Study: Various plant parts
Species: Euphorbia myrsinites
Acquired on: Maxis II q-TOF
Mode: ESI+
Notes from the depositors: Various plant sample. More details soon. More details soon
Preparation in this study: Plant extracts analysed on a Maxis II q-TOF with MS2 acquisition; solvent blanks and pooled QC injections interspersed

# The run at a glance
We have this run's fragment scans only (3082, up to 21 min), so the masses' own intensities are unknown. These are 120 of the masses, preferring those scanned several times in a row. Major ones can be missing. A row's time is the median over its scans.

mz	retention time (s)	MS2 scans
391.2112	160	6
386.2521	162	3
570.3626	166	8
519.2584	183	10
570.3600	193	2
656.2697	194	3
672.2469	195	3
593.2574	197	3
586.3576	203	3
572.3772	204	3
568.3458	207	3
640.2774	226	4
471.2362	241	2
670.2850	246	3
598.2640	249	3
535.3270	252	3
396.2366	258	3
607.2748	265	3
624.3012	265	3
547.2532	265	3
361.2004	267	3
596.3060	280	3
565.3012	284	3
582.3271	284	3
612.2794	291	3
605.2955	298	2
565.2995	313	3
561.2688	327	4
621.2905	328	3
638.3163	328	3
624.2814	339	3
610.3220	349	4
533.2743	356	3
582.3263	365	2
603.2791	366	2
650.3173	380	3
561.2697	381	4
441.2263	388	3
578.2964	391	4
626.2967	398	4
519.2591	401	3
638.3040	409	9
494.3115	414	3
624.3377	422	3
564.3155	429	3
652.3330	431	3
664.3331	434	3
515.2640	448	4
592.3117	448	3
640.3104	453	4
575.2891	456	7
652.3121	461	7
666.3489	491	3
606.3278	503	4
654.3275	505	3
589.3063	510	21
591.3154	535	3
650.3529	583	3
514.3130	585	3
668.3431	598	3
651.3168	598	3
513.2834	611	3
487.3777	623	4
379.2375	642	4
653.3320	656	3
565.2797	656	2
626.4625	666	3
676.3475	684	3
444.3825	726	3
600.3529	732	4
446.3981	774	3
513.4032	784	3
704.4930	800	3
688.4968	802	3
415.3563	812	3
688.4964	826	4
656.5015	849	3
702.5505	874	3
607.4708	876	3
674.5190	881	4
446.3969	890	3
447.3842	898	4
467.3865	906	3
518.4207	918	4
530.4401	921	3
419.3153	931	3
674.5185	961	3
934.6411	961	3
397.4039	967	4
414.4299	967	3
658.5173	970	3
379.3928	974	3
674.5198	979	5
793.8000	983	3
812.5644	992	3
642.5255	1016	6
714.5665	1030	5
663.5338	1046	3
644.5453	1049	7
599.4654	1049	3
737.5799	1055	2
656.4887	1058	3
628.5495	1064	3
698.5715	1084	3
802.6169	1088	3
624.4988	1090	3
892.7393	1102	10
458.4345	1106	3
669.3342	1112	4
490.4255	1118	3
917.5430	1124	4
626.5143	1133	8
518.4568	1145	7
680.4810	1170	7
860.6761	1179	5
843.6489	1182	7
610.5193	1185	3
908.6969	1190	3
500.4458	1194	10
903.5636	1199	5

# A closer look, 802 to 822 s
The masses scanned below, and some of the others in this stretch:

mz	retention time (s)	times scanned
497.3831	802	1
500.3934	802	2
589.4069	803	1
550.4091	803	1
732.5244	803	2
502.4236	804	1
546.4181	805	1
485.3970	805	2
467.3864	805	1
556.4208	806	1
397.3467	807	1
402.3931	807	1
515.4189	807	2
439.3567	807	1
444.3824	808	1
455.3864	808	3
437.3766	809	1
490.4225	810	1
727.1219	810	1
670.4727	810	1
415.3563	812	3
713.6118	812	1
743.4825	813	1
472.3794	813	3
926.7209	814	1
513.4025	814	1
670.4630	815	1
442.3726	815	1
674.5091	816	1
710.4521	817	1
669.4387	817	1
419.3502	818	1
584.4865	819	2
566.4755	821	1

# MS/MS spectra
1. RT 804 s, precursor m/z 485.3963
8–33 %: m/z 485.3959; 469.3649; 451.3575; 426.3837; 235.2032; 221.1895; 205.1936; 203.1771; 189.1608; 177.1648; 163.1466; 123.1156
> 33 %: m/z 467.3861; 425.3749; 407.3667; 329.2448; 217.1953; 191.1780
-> Fragment formulas: 467.3861 C32H51O2+, 425.3749 C30H49O+, 407.3667 C30H47+, 329.2448 C22H33O2+, 217.1953 C16H25+, 191.1780 C14H23+. The ion is C32H53O3+. Class: Prenol lipids.

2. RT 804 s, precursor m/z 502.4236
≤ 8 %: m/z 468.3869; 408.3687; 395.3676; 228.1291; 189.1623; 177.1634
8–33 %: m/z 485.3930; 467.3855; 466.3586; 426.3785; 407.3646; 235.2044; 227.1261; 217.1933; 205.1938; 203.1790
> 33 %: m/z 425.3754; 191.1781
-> Fragment formulas: 425.3754 C30H49O+, 407.3646 C30H47+, 217.1933 C16H25+, 191.1781 C14H23+. C32H56NO3+; most likely C32H52O3 as [M+NH4]+. No structure assigned. Class: Prenol lipids.

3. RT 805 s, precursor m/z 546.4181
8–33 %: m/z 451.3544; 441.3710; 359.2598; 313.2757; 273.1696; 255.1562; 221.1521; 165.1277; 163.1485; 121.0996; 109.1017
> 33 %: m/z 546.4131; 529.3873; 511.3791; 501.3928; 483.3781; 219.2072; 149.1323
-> Precursor loses H2O + NH3 to 511.3791.

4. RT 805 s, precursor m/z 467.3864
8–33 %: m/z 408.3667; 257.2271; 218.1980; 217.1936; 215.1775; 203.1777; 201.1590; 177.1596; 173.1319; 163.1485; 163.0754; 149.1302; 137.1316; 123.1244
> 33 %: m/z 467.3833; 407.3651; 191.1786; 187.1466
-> Comes out with scan 2, and together they fit one molecule, C32H52O3, as [M+NH4]+ there and [M+H-H2O]+ here. That would make the ion C32H51O2+.

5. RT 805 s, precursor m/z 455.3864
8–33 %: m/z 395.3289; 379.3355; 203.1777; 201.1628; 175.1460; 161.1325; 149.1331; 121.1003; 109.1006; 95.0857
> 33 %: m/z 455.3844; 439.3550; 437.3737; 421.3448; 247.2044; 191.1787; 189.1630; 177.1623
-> Fragments: 439.3550 C30H47O2+, 421.3448 C30H45O+. The ion is C31H51O2+.

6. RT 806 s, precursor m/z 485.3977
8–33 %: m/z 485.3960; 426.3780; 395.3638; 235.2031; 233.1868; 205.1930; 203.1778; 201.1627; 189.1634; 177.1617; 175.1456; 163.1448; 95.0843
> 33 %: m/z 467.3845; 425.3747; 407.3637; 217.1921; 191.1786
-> Elutes with scan 2, and together they fit one molecule, C32H52O3, as [M+NH4]+ there and [M+H]+ here. So this ion is probably C32H53O3+.

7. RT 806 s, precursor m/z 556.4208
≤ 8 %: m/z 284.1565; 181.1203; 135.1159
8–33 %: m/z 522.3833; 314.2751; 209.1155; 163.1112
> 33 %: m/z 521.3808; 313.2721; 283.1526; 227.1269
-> Precursor loses H2O + NH3 to 521.3808. Peaks explained: 521.3808 C31H53O6+, 313.2721 C19H37O3+, 283.1526 C15H23O5+, 227.1269 C12H19O4+. Ion formula probably C31H58NO7+.

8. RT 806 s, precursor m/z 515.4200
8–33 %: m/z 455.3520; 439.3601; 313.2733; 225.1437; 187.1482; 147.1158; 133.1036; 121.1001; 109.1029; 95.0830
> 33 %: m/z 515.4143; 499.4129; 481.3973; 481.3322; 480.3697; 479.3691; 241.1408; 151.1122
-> By mass alone: 147.1158 C11H15+.

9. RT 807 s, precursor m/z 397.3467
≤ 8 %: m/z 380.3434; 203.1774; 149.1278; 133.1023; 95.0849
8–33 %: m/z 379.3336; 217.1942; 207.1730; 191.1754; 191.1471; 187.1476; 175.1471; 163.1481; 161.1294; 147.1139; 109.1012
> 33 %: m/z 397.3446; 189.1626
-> Fragments: 379.3336 C28H43+, 217.1942 C16H25+, 189.1626 C14H21+, 175.1471 C13H19+, 163.1481 C12H19+, 109.1012 C8H13+. The ion is C28H45O+.

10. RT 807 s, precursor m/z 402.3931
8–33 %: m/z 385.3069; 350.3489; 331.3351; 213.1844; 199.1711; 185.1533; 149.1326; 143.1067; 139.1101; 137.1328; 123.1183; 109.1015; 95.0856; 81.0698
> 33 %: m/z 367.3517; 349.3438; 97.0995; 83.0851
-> Fragment formulas: 349.3438 C24H45O+, 95.0856 C7H11+, 83.0851 C6H11+, 81.0698 C6H9+. C24H52NO3+; most likely C24H48O3 as [M+NH4]+. No structure assigned.

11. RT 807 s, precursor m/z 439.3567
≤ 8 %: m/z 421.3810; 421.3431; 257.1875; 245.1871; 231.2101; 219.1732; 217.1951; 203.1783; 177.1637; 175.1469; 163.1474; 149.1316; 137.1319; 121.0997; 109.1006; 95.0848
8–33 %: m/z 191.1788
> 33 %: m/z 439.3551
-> Peaks explained: 421.3431 C30H45O+, 219.1732 C15H23O+, 203.1783 C15H23+, 191.1788 C14H23+, 177.1637 C13H21+, 109.1006 C8H13+. The ion is C30H47O2+.

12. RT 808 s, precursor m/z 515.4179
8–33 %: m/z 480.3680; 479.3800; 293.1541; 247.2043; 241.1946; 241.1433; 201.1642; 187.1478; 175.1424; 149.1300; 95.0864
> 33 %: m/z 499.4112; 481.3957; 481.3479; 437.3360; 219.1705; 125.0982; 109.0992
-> Unassigned.

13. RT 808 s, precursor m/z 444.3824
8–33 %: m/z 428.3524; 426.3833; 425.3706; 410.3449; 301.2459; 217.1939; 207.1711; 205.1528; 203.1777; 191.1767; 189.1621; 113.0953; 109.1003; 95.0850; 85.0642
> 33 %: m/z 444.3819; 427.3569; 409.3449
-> The ion is C29H50NO2+.

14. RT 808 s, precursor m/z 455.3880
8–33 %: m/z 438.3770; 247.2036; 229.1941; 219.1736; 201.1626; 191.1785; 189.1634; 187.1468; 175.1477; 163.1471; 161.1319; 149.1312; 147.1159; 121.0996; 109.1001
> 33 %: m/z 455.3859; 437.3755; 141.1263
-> Fragments: 437.3755 C31H49O+, 141.1263 C9H17O+. The ion is C31H51O2+.

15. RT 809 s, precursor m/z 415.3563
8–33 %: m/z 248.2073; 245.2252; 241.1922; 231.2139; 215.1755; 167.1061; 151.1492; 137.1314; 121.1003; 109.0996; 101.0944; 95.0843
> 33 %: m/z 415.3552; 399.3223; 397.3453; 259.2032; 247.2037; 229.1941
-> Assigned product ions: 399.3223 C27H43O2+, 397.3453 C28H45O+, 259.2032 C18H27O+, 247.2037 C17H27O+, 229.1941 C17H25+, 137.1314 C10H17+. The ion is C28H47O2+.

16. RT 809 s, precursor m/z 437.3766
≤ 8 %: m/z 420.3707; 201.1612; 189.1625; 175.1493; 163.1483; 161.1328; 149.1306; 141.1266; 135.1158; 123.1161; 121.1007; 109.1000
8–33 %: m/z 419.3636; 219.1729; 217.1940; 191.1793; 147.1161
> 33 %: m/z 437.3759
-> Peaks explained: 419.3636 C31H47+, 219.1729 C15H23O+, 217.1940 C16H25+, 191.1793 C14H23+. The ion is C31H49O+. Class: Prenol lipids.

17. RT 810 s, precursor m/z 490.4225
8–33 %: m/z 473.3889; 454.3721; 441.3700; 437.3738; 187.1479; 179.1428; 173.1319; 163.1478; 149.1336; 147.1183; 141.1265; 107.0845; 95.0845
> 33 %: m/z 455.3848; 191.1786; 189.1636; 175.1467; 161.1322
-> Precursor loses H2O + NH3 to 455.3848. Fragment formulas: 455.3848 C31H51O2+, 191.1786 C14H23+, 189.1636 C14H21+, 175.1467 C13H19+. Ion formula probably C31H56NO3+.

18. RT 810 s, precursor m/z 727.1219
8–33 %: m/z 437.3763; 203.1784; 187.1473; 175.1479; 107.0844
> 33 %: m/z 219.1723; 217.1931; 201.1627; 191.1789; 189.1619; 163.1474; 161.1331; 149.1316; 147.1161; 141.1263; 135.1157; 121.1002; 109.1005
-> By mass alone: 163.1474 C12H19+, 147.1161 C11H15+, 135.1157 C10H15+, 109.1005 C8H13+, 107.0844 C8H11+.

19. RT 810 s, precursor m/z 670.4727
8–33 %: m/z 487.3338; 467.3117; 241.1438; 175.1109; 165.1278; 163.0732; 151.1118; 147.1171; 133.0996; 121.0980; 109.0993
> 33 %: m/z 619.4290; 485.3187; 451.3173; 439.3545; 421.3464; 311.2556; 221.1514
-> By mass alone: 151.1118 C10H15O+, 147.1171 C11H15+.

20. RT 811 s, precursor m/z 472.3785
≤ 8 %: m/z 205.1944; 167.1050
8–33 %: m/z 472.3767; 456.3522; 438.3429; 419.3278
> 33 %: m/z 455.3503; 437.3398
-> Assigned ions: 455.3503 C30H47O3+, 437.3398 C30H45O2+. The ion is C30H50NO3+.

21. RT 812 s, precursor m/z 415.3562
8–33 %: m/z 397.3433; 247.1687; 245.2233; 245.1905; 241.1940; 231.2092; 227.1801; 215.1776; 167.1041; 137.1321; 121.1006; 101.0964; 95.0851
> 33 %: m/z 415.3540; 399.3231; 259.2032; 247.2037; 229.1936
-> Fragments: 399.3231 C27H43O2+, 259.2032 C18H27O+, 247.2037 C17H27O+. The ion is C28H47O2+.

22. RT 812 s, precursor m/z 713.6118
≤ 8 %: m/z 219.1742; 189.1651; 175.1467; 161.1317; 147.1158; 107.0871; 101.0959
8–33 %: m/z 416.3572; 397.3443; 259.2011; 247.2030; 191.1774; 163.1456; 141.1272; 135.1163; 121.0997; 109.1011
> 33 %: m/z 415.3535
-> By mass alone: 147.1158 C11H15+, 141.1272 C9H17O+, 135.1163 C10H15+, 109.1011 C8H13+, 101.0959 C6H13O+.

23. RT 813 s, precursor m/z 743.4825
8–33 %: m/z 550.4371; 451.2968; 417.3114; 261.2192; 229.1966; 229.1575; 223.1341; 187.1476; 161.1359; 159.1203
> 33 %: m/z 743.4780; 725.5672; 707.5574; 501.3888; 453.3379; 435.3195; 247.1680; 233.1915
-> Peaks explained: 550.4371 C40H56N+, 453.3379 C23H49O8+, 435.3195 C25H43N2O4+, 247.1680 C16H23O2+, 229.1575 C16H21O+, 187.1476 C14H19+. Ion formula probably C42H67N2O9+.

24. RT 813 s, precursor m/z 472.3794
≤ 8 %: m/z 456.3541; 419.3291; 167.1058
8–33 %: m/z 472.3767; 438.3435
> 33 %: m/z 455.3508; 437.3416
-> Assigned product ions: 455.3508 C30H47O3+, 437.3416 C30H45O2+. C30H50NO3+; most likely C30H46O3 as [M+NH4]+. No structure assigned.

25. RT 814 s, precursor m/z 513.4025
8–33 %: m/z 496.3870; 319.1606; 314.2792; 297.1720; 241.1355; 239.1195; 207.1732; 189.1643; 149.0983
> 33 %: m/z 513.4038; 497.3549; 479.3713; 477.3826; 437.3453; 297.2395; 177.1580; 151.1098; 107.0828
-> Precursor loses 2 H2O to 477.3826. Ion formula probably C32H53N2O3+. Another ion of the same compound would help confirm this.

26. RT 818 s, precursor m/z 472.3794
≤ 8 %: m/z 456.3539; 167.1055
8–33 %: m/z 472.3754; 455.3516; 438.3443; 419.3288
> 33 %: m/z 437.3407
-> Peaks explained: 455.3516 C30H47O3+, 437.3407 C30H45O2+, 419.3288 C30H43O+, 167.1055 C10H15O2+. C30H50NO3+; most likely C30H46O3 as [M+NH4]+. No structure assigned.

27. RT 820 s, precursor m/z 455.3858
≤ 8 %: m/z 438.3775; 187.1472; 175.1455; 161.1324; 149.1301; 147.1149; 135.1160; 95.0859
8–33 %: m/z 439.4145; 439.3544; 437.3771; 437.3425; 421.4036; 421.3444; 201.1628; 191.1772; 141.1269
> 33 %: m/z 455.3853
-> The ion is C31H51O2+.

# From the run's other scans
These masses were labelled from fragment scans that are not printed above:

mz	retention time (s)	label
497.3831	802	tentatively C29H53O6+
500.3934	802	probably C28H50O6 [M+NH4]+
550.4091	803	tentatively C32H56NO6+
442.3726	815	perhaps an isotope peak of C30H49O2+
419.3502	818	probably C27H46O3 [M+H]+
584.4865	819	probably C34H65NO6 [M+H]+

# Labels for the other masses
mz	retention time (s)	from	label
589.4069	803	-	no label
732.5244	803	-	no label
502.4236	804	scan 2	probably C32H52O3 [M+NH4]+
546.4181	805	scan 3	no label
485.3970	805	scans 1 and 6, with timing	probably [M+H]+ of the molecule that gives 502.4236 (C32H52O3)
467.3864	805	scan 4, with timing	probably [M+H-H2O]+ of the molecule that gives 502.4236 (C32H52O3)
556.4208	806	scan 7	tentatively C31H58NO7+
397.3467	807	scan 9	C28H45O+
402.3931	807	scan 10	probably C24H48O3 [M+NH4]+
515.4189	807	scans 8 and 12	no label
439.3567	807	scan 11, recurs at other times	C30H47O2+ (perhaps background, or a peak's tail)
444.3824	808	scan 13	C29H50NO2+
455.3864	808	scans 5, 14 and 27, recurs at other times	C31H51O2+ (perhaps background, or a peak's tail)
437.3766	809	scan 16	C31H49O+
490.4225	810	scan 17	tentatively C31H56NO3+
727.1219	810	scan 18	no label
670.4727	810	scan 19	no label
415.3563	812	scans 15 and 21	C28H47O2+
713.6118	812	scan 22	no label
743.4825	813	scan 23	tentatively C42H67N2O9+
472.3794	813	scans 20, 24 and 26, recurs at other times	probably C30H46O3 [M+NH4]+ (perhaps background, or a peak's tail)
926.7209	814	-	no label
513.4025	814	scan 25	tentatively C32H53N2O3+
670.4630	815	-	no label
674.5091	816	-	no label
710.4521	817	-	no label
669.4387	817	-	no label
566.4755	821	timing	probably [M+H-H2O]+ of the molecule that gives 584.4865 (C34H65NO6)

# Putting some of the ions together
- At 804 s, 3 masses probably come from one molecule, C32H52O3: 502.4236 [M+NH4]+, 485.3970 [M+H]+ and 467.3864 [M+H-H2O]+.
- At 819 s, 2 masses probably come from one molecule, C34H65NO6: 584.4865 [M+H]+ and 566.4755 [M+H-H2O]+.